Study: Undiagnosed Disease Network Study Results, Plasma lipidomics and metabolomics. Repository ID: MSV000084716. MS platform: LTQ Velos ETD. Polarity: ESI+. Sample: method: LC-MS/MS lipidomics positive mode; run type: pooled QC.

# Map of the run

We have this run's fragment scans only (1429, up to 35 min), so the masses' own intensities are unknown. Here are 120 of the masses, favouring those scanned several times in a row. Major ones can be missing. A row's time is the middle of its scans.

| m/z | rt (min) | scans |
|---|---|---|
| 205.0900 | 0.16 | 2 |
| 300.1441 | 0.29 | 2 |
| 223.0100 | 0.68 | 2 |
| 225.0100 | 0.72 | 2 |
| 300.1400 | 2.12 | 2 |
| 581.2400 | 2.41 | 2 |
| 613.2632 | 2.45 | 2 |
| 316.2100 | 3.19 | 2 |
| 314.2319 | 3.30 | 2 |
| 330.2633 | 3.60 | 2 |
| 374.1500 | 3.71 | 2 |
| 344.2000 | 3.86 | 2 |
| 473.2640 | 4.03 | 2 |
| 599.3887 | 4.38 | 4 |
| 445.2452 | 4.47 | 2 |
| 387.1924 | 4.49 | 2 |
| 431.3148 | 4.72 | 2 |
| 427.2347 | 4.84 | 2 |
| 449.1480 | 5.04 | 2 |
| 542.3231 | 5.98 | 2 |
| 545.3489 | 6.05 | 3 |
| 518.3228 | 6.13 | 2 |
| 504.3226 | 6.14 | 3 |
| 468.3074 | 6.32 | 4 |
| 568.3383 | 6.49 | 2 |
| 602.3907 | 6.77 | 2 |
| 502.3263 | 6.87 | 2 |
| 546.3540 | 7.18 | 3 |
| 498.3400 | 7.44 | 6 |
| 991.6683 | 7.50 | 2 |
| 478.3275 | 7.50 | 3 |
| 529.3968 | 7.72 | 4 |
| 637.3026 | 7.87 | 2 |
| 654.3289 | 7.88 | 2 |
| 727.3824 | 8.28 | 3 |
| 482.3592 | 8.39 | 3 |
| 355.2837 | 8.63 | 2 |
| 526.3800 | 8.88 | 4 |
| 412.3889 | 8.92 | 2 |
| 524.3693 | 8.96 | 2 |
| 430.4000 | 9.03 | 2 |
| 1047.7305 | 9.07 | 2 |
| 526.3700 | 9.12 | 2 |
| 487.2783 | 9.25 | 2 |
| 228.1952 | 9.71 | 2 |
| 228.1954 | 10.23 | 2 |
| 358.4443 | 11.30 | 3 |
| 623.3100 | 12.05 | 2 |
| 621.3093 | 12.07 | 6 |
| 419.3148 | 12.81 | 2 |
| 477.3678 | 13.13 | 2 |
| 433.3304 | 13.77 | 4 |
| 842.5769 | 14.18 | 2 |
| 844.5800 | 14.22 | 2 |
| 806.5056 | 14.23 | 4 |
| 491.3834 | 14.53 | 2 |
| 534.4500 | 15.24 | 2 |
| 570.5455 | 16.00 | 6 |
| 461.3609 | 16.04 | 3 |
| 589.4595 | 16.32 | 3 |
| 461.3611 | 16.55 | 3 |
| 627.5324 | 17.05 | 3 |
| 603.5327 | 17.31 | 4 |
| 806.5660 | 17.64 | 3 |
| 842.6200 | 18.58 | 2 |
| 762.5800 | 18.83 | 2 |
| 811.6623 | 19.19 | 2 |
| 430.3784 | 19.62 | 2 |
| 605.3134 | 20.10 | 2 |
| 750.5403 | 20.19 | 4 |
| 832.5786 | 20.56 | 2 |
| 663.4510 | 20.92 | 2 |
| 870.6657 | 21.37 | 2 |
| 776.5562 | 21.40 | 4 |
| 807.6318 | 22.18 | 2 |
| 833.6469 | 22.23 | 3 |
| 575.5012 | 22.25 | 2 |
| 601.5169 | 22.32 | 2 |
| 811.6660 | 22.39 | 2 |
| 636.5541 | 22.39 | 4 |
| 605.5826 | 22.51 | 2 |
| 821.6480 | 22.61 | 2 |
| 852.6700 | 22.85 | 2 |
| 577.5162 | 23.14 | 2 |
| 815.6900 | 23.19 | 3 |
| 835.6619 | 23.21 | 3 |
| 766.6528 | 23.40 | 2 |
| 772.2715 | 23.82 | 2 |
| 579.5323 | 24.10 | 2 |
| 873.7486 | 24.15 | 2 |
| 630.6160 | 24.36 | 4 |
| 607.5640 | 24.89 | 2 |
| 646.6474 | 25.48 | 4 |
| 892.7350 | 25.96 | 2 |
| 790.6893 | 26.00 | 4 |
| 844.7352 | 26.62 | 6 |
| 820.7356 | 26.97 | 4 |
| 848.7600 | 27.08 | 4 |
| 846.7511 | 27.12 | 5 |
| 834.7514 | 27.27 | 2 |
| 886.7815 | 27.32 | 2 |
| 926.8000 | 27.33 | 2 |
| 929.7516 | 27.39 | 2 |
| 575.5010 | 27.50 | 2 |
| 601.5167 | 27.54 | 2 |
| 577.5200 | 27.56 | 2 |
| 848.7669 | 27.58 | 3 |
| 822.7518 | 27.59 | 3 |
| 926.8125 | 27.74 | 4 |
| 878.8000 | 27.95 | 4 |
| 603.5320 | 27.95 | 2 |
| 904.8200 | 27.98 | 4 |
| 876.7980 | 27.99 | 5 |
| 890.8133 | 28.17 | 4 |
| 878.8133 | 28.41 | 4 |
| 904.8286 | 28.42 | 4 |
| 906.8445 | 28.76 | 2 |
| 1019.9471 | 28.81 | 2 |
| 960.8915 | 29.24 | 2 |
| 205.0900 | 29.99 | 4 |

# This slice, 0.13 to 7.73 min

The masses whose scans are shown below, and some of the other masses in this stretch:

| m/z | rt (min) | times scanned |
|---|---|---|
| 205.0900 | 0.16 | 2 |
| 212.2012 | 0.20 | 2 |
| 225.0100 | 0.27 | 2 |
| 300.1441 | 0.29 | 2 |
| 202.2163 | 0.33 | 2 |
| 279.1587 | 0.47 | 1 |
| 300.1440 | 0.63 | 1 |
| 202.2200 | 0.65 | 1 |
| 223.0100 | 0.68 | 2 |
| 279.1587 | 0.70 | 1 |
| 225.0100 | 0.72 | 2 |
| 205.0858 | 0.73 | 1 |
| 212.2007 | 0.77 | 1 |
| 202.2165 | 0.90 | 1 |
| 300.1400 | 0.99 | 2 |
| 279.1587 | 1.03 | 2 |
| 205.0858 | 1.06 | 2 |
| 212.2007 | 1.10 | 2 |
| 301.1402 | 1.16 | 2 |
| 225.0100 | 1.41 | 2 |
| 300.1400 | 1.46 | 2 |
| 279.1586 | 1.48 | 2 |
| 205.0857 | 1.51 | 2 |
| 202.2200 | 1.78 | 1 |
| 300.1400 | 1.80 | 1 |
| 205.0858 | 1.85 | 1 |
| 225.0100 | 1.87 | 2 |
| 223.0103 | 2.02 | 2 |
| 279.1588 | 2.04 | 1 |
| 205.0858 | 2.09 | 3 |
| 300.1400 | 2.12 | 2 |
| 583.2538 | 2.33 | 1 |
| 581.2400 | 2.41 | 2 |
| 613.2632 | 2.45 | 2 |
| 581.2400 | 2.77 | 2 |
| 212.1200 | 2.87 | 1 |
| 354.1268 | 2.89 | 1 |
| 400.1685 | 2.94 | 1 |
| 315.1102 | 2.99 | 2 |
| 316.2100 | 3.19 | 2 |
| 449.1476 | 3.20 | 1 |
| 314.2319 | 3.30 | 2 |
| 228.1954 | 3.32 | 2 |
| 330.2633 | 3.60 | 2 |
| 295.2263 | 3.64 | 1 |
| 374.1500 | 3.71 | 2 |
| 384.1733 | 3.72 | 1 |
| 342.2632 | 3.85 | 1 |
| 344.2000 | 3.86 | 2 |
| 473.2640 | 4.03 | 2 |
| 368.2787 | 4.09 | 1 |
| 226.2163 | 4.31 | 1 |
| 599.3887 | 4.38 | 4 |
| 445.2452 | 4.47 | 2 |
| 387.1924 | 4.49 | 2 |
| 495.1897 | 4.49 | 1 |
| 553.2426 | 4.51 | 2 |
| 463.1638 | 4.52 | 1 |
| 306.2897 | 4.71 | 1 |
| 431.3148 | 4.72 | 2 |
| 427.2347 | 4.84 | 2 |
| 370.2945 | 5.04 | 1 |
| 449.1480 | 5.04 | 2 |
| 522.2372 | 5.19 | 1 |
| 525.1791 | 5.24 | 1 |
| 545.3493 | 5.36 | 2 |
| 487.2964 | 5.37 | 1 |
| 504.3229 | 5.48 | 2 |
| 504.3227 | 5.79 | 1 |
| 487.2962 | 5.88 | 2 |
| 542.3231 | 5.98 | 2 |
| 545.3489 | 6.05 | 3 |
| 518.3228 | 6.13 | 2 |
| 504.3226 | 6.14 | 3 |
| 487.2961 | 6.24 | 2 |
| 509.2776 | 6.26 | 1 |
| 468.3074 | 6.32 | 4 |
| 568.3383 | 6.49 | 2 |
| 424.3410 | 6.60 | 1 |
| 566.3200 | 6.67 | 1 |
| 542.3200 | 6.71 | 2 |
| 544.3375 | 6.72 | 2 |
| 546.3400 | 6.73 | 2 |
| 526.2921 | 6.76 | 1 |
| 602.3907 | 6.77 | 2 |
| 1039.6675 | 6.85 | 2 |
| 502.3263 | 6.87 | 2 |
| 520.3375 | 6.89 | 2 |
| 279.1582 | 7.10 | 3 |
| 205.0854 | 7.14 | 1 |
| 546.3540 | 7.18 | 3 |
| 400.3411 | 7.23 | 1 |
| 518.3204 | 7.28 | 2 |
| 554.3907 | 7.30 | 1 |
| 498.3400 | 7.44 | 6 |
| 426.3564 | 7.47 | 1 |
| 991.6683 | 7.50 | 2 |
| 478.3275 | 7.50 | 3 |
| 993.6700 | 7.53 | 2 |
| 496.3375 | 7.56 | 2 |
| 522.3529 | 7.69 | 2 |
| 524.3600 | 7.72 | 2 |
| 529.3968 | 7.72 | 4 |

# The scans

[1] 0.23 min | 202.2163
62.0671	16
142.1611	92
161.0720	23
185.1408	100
Best ion formula, uncertain: C12H28NO+. Some main peaks are unassigned, so the spectrum may be mixed.

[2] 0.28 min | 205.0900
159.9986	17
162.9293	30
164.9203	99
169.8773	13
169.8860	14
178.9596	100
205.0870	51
Reads as inorganic or metal-containing ion. This scan alone may not settle the call.

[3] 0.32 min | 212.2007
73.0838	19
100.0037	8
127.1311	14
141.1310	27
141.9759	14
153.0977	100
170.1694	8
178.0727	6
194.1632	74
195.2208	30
Best ion formula, uncertain: C13H26NO+. This scan alone may not settle the call. Some main peaks are unassigned, so the spectrum may be mixed.

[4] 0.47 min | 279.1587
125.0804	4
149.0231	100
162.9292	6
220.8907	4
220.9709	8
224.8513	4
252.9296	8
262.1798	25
C16H23O4+; most likely C16H22O4 as [M+H]+. No structure assigned. Likely class: Benzene and substituted derivatives. This scan alone may not settle the call.

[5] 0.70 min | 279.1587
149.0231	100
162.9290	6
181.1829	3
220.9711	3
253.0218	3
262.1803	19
C16H23O4+; most likely C16H22O4 as [M+H]+. No structure assigned. Likely class: Benzene and substituted derivatives. This scan alone may not settle the call.
Chance of each structure for C16H22O4 [M+H]+:
- Dibutyl phthalate, CCCCOC(=O)c1ccccc1C(=O)OCCCC: 0.29
- Diisobutyl phthalate, CC(C)COC(=O)c1ccccc1C(=O)OCC(C)C: 0.09
- MEHP, CCCCC(CC)COC(=O)c1ccccc1C(=O)O: 0.06
- Octyl hydrogen phthalate, CCCCCCCCOC(=O)c1ccccc1C(=O)O: 0.04
- not listed: 0.52

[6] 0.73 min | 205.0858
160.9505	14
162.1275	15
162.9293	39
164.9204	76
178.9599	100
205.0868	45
Reads as inorganic or metal-containing ion.

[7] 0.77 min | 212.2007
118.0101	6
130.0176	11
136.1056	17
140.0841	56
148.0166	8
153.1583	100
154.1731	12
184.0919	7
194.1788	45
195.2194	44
Best ion formula, uncertain: C13H26NO+. Some main peaks are unassigned, so the spectrum may be mixed.

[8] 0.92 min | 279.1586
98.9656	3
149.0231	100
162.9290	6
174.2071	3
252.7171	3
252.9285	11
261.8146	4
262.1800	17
C16H23O4+; most likely C16H22O4 as [M+H]+. No structure assigned. Likely class: Benzene and substituted derivatives. This scan alone may not settle the call.

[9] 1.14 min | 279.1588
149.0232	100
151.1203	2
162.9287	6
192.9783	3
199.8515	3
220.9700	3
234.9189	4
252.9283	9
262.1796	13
C16H23O4+; most likely C16H22O4 as [M+H]+. No structure assigned. Likely class: Benzene and substituted derivatives. This scan alone may not settle the call.

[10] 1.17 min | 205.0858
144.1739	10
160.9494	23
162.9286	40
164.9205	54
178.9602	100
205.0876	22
Reads as inorganic or metal-containing ion.

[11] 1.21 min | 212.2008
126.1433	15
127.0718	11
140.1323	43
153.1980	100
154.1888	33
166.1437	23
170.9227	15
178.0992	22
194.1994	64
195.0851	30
Best ion formula, uncertain: C13H26NO+. This scan alone may not settle the call. Some main peaks are unassigned, so the spectrum may be mixed.

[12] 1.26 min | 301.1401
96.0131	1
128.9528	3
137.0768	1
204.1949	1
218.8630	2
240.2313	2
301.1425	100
The ion is C16H22NaO4+. Another ion of the same compound would help confirm this.

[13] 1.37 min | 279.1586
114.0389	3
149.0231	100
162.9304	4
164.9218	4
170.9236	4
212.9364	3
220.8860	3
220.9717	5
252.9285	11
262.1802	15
C16H23O4+; most likely C16H22O4 as [M+H]+. No structure assigned. Likely class: Benzene and substituted derivatives. This scan alone may not settle the call.
Chance of each structure for C16H22O4 [M+H]+:
- Dibutyl phthalate, CCCCOC(=O)c1ccccc1C(=O)OCCCC: 0.29
- Diisobutyl phthalate, CC(C)COC(=O)c1ccccc1C(=O)OCC(C)C: 0.09
- MEHP, CCCCC(CC)COC(=O)c1ccccc1C(=O)O: 0.06
- Octyl hydrogen phthalate, CCCCCCCCOC(=O)c1ccccc1C(=O)O: 0.04
- not listed: 0.52

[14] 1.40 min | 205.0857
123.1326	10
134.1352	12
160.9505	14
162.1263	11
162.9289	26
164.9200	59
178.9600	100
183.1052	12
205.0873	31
Reads as inorganic or metal-containing ion.

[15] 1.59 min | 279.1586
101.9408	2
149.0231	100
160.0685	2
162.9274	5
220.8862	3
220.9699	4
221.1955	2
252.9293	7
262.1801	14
C16H23O4+; most likely C16H22O4 as [M+H]+. No structure assigned. Likely class: Benzene and substituted derivatives. This scan alone may not settle the call.
Chance of each structure for C16H22O4 [M+H]+:
- Dibutyl phthalate, CCCCOC(=O)c1ccccc1C(=O)OCCCC: 0.23
- Diisobutyl phthalate, CC(C)COC(=O)c1ccccc1C(=O)OCC(C)C: 0.06
- Octyl hydrogen phthalate, CCCCCCCCOC(=O)c1ccccc1C(=O)O: 0.05
- not listed: 0.66

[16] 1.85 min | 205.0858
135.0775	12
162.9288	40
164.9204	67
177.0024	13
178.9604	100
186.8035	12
Reads as inorganic or metal-containing ion.

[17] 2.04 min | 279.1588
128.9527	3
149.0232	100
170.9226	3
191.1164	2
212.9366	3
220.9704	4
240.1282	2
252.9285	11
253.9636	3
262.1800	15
C16H23O4+; most likely C16H22O4 as [M+H]+. No structure assigned. Likely class: Benzene and substituted derivatives. This scan alone may not settle the call.
Chance of each structure for C16H22O4 [M+H]+:
- Diisobutyl phthalate, CC(C)COC(=O)c1ccccc1C(=O)OCC(C)C: 0.24
- Octyl hydrogen phthalate, CCCCCCCCOC(=O)c1ccccc1C(=O)O: 0.06
- Dibutyl phthalate, CCCCOC(=O)c1ccccc1C(=O)OCCCC: 0.06
- not listed: 0.64

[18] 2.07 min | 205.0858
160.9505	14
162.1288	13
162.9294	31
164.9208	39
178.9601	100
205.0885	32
Reads as inorganic or metal-containing ion.

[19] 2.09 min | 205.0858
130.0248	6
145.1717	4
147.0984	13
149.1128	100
Best ion formula, uncertain: C12H13O3+. This scan alone may not settle the call. Some main peaks are unassigned, so the spectrum may be mixed.

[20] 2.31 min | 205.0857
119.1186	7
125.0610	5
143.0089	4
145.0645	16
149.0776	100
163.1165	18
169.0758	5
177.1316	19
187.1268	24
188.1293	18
Mass differences fit C2H4O2 to 145.0645. Best ion formula, uncertain: C12H13O3+. This scan alone may not settle the call. Some main peaks are unassigned, so the spectrum may be mixed.

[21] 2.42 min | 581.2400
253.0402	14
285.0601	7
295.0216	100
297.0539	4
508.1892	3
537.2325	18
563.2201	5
Best ion formula, uncertain: C33H33N4O6+. Likely class: Tetrapyrroles and derivatives. This scan alone may not settle the call.

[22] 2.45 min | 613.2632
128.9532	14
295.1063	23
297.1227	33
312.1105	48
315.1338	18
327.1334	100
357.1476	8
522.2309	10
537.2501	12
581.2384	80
Mass differences fit CH4O to 581.2384. C34H37N4O7+; most likely C34H36N4O7 as [M+H]+. No structure assigned. Likely class: Tetrapyrroles and derivatives.

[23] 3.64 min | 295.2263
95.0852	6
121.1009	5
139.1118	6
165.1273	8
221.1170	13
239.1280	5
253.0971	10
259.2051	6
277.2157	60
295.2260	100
C18H31O3+; most likely C18H30O3 as [M+H]+. No structure assigned.

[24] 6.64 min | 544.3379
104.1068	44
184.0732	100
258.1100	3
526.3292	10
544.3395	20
Level 3: LPC 20:4 | C28H50NO7P | [M+H]+.

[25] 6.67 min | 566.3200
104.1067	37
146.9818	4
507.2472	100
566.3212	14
Comes out with scan 24, and together they fit one molecule, C28H50NO7P, as [M+H]+ there and [M+Na]+ here. Mass differences fit C3H9N to 507.2472. Likely the lipid LPC 20:4 (C28H50NO7P, [M+Na]+).

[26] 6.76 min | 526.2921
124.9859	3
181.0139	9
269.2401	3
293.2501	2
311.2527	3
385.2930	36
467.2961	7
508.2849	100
Mass differences fit H2O to 508.2849. Best ion formula, uncertain: C30H36N7O2+. This scan alone may not settle the call.

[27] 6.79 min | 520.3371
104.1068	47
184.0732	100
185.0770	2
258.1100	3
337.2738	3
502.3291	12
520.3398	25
Lipid: LPC 18:2 (C26H50NO7P, [M+H]+).

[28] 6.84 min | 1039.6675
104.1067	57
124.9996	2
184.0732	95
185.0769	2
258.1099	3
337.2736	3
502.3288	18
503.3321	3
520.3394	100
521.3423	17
Elutes with scan 27, and together they fit one molecule, C26H50NO7P, as [M+H]+ there and [2M+H]+ here. The ion is then C52H101N2O14P2+.

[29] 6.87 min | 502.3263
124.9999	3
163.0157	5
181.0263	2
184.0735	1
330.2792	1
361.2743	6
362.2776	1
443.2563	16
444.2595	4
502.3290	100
Mass differences fit C3H9N to 443.2563. Best ion formula, uncertain: C26H49NO6P+.

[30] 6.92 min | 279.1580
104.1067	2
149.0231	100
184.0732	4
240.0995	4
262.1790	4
[M+H]+ of C16H22O4; a weak lead is Dibutyl phthalate, CCCCOC(=O)c1ccccc1C(=O)OCCCC or something close to it. Likely class: Benzene and substituted derivatives.

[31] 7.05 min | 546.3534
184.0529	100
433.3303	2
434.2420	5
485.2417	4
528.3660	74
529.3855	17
Tentatively the lipid LPC 20:3 (C28H52NO7P, [M+H]+).

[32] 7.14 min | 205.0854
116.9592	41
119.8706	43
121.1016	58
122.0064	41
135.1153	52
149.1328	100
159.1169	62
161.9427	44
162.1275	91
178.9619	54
Best ion formula, uncertain: C12H13O3+. This scan alone may not settle the call.

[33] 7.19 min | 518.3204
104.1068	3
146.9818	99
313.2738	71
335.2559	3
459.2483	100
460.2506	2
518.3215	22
Mass differences fit C3H9N to 459.2483. Tentatively the lipid LPC 16:0 (C24H50NO7P, [M+Na]+).

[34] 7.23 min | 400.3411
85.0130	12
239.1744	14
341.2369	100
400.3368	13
The ion is C23H46NO4+. This scan alone may not settle the call. Some main peaks are unassigned, so the spectrum may be mixed.

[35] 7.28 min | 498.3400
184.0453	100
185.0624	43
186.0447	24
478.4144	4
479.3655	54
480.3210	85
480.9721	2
Best ion formula, uncertain: C27H48NO7+. This scan alone may not settle the call. Some main peaks are unassigned, so the spectrum may be mixed.

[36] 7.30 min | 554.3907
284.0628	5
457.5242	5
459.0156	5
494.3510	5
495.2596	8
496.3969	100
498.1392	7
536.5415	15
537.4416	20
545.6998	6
Best ion formula, uncertain: C26H57N3O7P+. This scan alone may not settle the call.

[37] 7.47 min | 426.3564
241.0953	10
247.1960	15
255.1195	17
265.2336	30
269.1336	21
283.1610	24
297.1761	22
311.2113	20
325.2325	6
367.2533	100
Best ion formula, uncertain: C25H48NO4+. This scan alone may not settle the call. Some main peaks are unassigned, so the spectrum may be mixed.

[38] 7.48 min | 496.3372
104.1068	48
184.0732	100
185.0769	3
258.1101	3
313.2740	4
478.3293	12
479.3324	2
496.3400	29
LPC 16:0, C24H50NO7P, [M+H]+; lysophosphatidylcholine by its class-specific fragments.

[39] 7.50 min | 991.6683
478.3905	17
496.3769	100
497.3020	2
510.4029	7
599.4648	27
Appears at about the same time as scan 38, and together they fit one molecule, C24H50NO7P, as [M+H]+ there and [2M+H]+ here. So this ion is probably C48H101N2O14P2+.

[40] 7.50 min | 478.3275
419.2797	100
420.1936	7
Tentatively the lipid LPC O-16:2 (C24H48NO6P, [M+H]+). This scan alone may not settle the call.

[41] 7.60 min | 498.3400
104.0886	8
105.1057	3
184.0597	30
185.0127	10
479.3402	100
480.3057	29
Best ion formula, uncertain: C27H48NO7+. This scan alone may not settle the call. Some main peaks are unassigned, so the spectrum may be mixed.

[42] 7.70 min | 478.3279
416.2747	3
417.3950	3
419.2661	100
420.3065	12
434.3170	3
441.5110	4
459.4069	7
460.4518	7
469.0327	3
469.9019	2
The ion is C24H49NO6P+. This scan alone may not settle the call. Some main peaks are unassigned, so the spectrum may be mixed.

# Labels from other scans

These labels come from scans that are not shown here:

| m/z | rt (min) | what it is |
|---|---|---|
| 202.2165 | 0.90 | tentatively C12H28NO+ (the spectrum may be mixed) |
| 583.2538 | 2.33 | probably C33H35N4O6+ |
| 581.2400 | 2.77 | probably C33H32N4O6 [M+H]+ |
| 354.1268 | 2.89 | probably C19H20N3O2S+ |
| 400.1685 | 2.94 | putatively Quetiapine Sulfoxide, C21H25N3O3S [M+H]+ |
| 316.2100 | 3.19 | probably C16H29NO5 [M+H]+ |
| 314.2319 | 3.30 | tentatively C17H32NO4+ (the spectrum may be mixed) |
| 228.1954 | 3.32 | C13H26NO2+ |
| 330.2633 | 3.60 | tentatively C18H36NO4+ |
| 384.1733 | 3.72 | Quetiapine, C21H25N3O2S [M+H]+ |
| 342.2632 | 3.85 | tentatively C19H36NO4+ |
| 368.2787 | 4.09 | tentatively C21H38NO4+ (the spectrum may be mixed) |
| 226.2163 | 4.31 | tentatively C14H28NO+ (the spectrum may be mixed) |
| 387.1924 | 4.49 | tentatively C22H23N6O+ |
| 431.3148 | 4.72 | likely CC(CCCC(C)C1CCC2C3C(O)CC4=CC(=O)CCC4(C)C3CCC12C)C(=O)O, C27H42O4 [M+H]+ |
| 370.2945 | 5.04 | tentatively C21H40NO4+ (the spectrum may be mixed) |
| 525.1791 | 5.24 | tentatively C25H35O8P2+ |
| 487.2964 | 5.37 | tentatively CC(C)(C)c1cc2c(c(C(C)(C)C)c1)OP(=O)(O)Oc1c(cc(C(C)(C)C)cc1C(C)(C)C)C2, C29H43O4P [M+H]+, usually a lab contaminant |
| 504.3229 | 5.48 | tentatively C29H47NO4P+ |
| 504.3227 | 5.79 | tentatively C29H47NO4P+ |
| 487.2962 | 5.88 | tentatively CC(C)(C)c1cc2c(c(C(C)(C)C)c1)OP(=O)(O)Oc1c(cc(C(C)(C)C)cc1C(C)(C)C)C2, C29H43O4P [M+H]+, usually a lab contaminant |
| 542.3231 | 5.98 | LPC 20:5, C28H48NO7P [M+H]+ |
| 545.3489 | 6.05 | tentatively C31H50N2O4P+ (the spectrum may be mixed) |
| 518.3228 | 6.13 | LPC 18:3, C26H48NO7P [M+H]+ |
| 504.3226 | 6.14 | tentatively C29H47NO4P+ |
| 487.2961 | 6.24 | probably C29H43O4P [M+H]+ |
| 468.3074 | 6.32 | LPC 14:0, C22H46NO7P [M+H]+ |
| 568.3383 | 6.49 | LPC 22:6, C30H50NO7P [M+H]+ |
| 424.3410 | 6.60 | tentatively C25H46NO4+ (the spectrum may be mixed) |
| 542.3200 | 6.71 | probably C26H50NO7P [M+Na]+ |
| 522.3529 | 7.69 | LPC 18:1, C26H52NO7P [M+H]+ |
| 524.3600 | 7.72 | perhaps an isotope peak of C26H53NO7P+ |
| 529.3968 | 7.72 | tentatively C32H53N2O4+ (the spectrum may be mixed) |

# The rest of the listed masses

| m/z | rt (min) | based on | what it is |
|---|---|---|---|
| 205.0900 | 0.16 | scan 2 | probably an inorganic or metal-containing ion |
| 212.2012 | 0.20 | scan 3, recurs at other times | tentatively C13H26NO+ (the spectrum may be mixed) (perhaps background, or a peak's tail) |
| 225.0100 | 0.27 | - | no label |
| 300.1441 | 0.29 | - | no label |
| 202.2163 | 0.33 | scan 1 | tentatively C12H28NO+ (the spectrum may be mixed) |
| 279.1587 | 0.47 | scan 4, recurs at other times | probably C16H22O4 [M+H]+ (perhaps background, or a peak's tail) |
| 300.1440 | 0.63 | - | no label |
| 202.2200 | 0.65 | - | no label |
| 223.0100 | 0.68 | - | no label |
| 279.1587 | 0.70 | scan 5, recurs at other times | probably C16H22O4 [M+H]+ (perhaps background, or a peak's tail) |
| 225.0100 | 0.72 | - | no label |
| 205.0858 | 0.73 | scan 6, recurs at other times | probably an inorganic or metal-containing ion (perhaps background, or a peak's tail) |
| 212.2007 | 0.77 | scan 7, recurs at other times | tentatively C13H26NO+ (the spectrum may be mixed) (perhaps background, or a peak's tail) |
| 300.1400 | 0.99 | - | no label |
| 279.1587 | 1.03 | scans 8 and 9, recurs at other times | probably C16H22O4 [M+H]+ (perhaps background, or a peak's tail) |
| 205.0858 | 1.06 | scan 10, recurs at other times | probably an inorganic or metal-containing ion (perhaps background, or a peak's tail) |
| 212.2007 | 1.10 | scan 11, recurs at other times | tentatively C13H26NO+ (the spectrum may be mixed) (perhaps background, or a peak's tail) |
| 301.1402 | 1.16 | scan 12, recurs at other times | probably C16H22NaO4+ (perhaps background, or a peak's tail) |
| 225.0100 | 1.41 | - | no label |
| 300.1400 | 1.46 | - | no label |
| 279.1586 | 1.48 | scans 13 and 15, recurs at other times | probably C16H22O4 [M+H]+ (perhaps background, or a peak's tail) |
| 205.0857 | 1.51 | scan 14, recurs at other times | probably an inorganic or metal-containing ion (perhaps background, or a peak's tail) |
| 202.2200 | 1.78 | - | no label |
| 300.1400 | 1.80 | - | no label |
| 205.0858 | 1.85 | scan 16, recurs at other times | probably an inorganic or metal-containing ion (perhaps background, or a peak's tail) |
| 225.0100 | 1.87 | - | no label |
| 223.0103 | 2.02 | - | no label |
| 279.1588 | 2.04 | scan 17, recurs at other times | probably C16H22O4 [M+H]+ (perhaps background, or a peak's tail) |
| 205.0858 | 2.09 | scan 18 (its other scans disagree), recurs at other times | probably an inorganic or metal-containing ion (perhaps background, or a peak's tail) |
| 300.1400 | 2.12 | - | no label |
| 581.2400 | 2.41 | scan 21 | tentatively C33H33N4O6+ |
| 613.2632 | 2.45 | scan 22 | probably C34H36N4O7 [M+H]+ |
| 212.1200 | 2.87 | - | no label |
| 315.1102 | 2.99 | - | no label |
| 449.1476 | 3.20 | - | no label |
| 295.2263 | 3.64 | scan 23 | probably C18H30O3 [M+H]+ |
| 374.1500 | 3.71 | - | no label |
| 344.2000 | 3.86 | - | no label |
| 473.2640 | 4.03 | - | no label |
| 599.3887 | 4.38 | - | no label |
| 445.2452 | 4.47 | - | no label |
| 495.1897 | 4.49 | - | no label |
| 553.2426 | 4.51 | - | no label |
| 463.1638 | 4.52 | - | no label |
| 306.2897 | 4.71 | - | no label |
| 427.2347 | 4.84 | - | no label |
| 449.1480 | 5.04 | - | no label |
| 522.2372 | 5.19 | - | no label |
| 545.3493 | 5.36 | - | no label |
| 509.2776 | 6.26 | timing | probably [M+Na]+ of the molecule that gives 487.2961 (C29H43O4P) |
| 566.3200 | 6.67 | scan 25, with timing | probably [M+Na]+ of the molecule that gives 544.3375 (LPC 20:4) |
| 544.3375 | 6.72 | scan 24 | LPC 20:4, C28H50NO7P [M+H]+ |
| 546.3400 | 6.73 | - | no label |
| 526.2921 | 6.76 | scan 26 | tentatively C30H36N7O2+ |
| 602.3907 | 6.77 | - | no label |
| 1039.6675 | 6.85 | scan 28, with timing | probably [2M+H]+ of the molecule that gives 520.3375 (LPC 18:2) |
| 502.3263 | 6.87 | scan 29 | tentatively C26H49NO6P+ |
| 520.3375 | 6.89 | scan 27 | LPC 18:2, C26H50NO7P [M+H]+ |
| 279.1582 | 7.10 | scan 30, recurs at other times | tentatively Dibutyl phthalate or an isomer, C16H22O4 [M+H]+, usually a lab contaminant (perhaps background, or a peak's tail) |
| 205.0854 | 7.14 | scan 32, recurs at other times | tentatively C12H13O3+ (perhaps background, or a peak's tail) |
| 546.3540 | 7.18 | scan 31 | tentatively LPC 20:3, C28H52NO7P [M+H]+ |
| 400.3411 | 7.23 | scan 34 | probably C23H46NO4+ (the spectrum may be mixed) |
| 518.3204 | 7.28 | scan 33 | tentatively LPC 16:0, C24H50NO7P [M+Na]+ |
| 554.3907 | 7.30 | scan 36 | tentatively C26H57N3O7P+ |
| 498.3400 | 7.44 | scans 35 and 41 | tentatively C27H48NO7+ (the spectrum may be mixed) |
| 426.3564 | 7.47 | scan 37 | tentatively C25H48NO4+ (the spectrum may be mixed) |
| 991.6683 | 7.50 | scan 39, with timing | probably [2M+H]+ of the molecule that gives 496.3375 (LPC 16:0) |
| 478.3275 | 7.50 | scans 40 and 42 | tentatively LPC O-16:2, C24H48NO6P [M+H]+ |
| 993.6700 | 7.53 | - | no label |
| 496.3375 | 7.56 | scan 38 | LPC 16:0, C24H50NO7P [M+H]+ |

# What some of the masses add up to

- At 6.24 min, 2 masses probably come from one molecule, C29H43O4P: 487.2961 [M+H]+ and 509.2776 [M+Na]+.
- At 6.72 min, 2 masses probably come from one molecule, LPC 20:4 (C28H50NO7P): 544.3375 [M+H]+ and 566.3200 [M+Na]+.
- At 6.89 min, 2 masses probably come from one molecule, LPC 18:2 (C26H50NO7P): 520.3375 [M+H]+ and 1039.6675 [2M+H]+.
- At 7.56 min, 2 masses probably come from one molecule, LPC 16:0 (C24H50NO7P): 496.3375 [M+H]+ and 991.6683 [2M+H]+.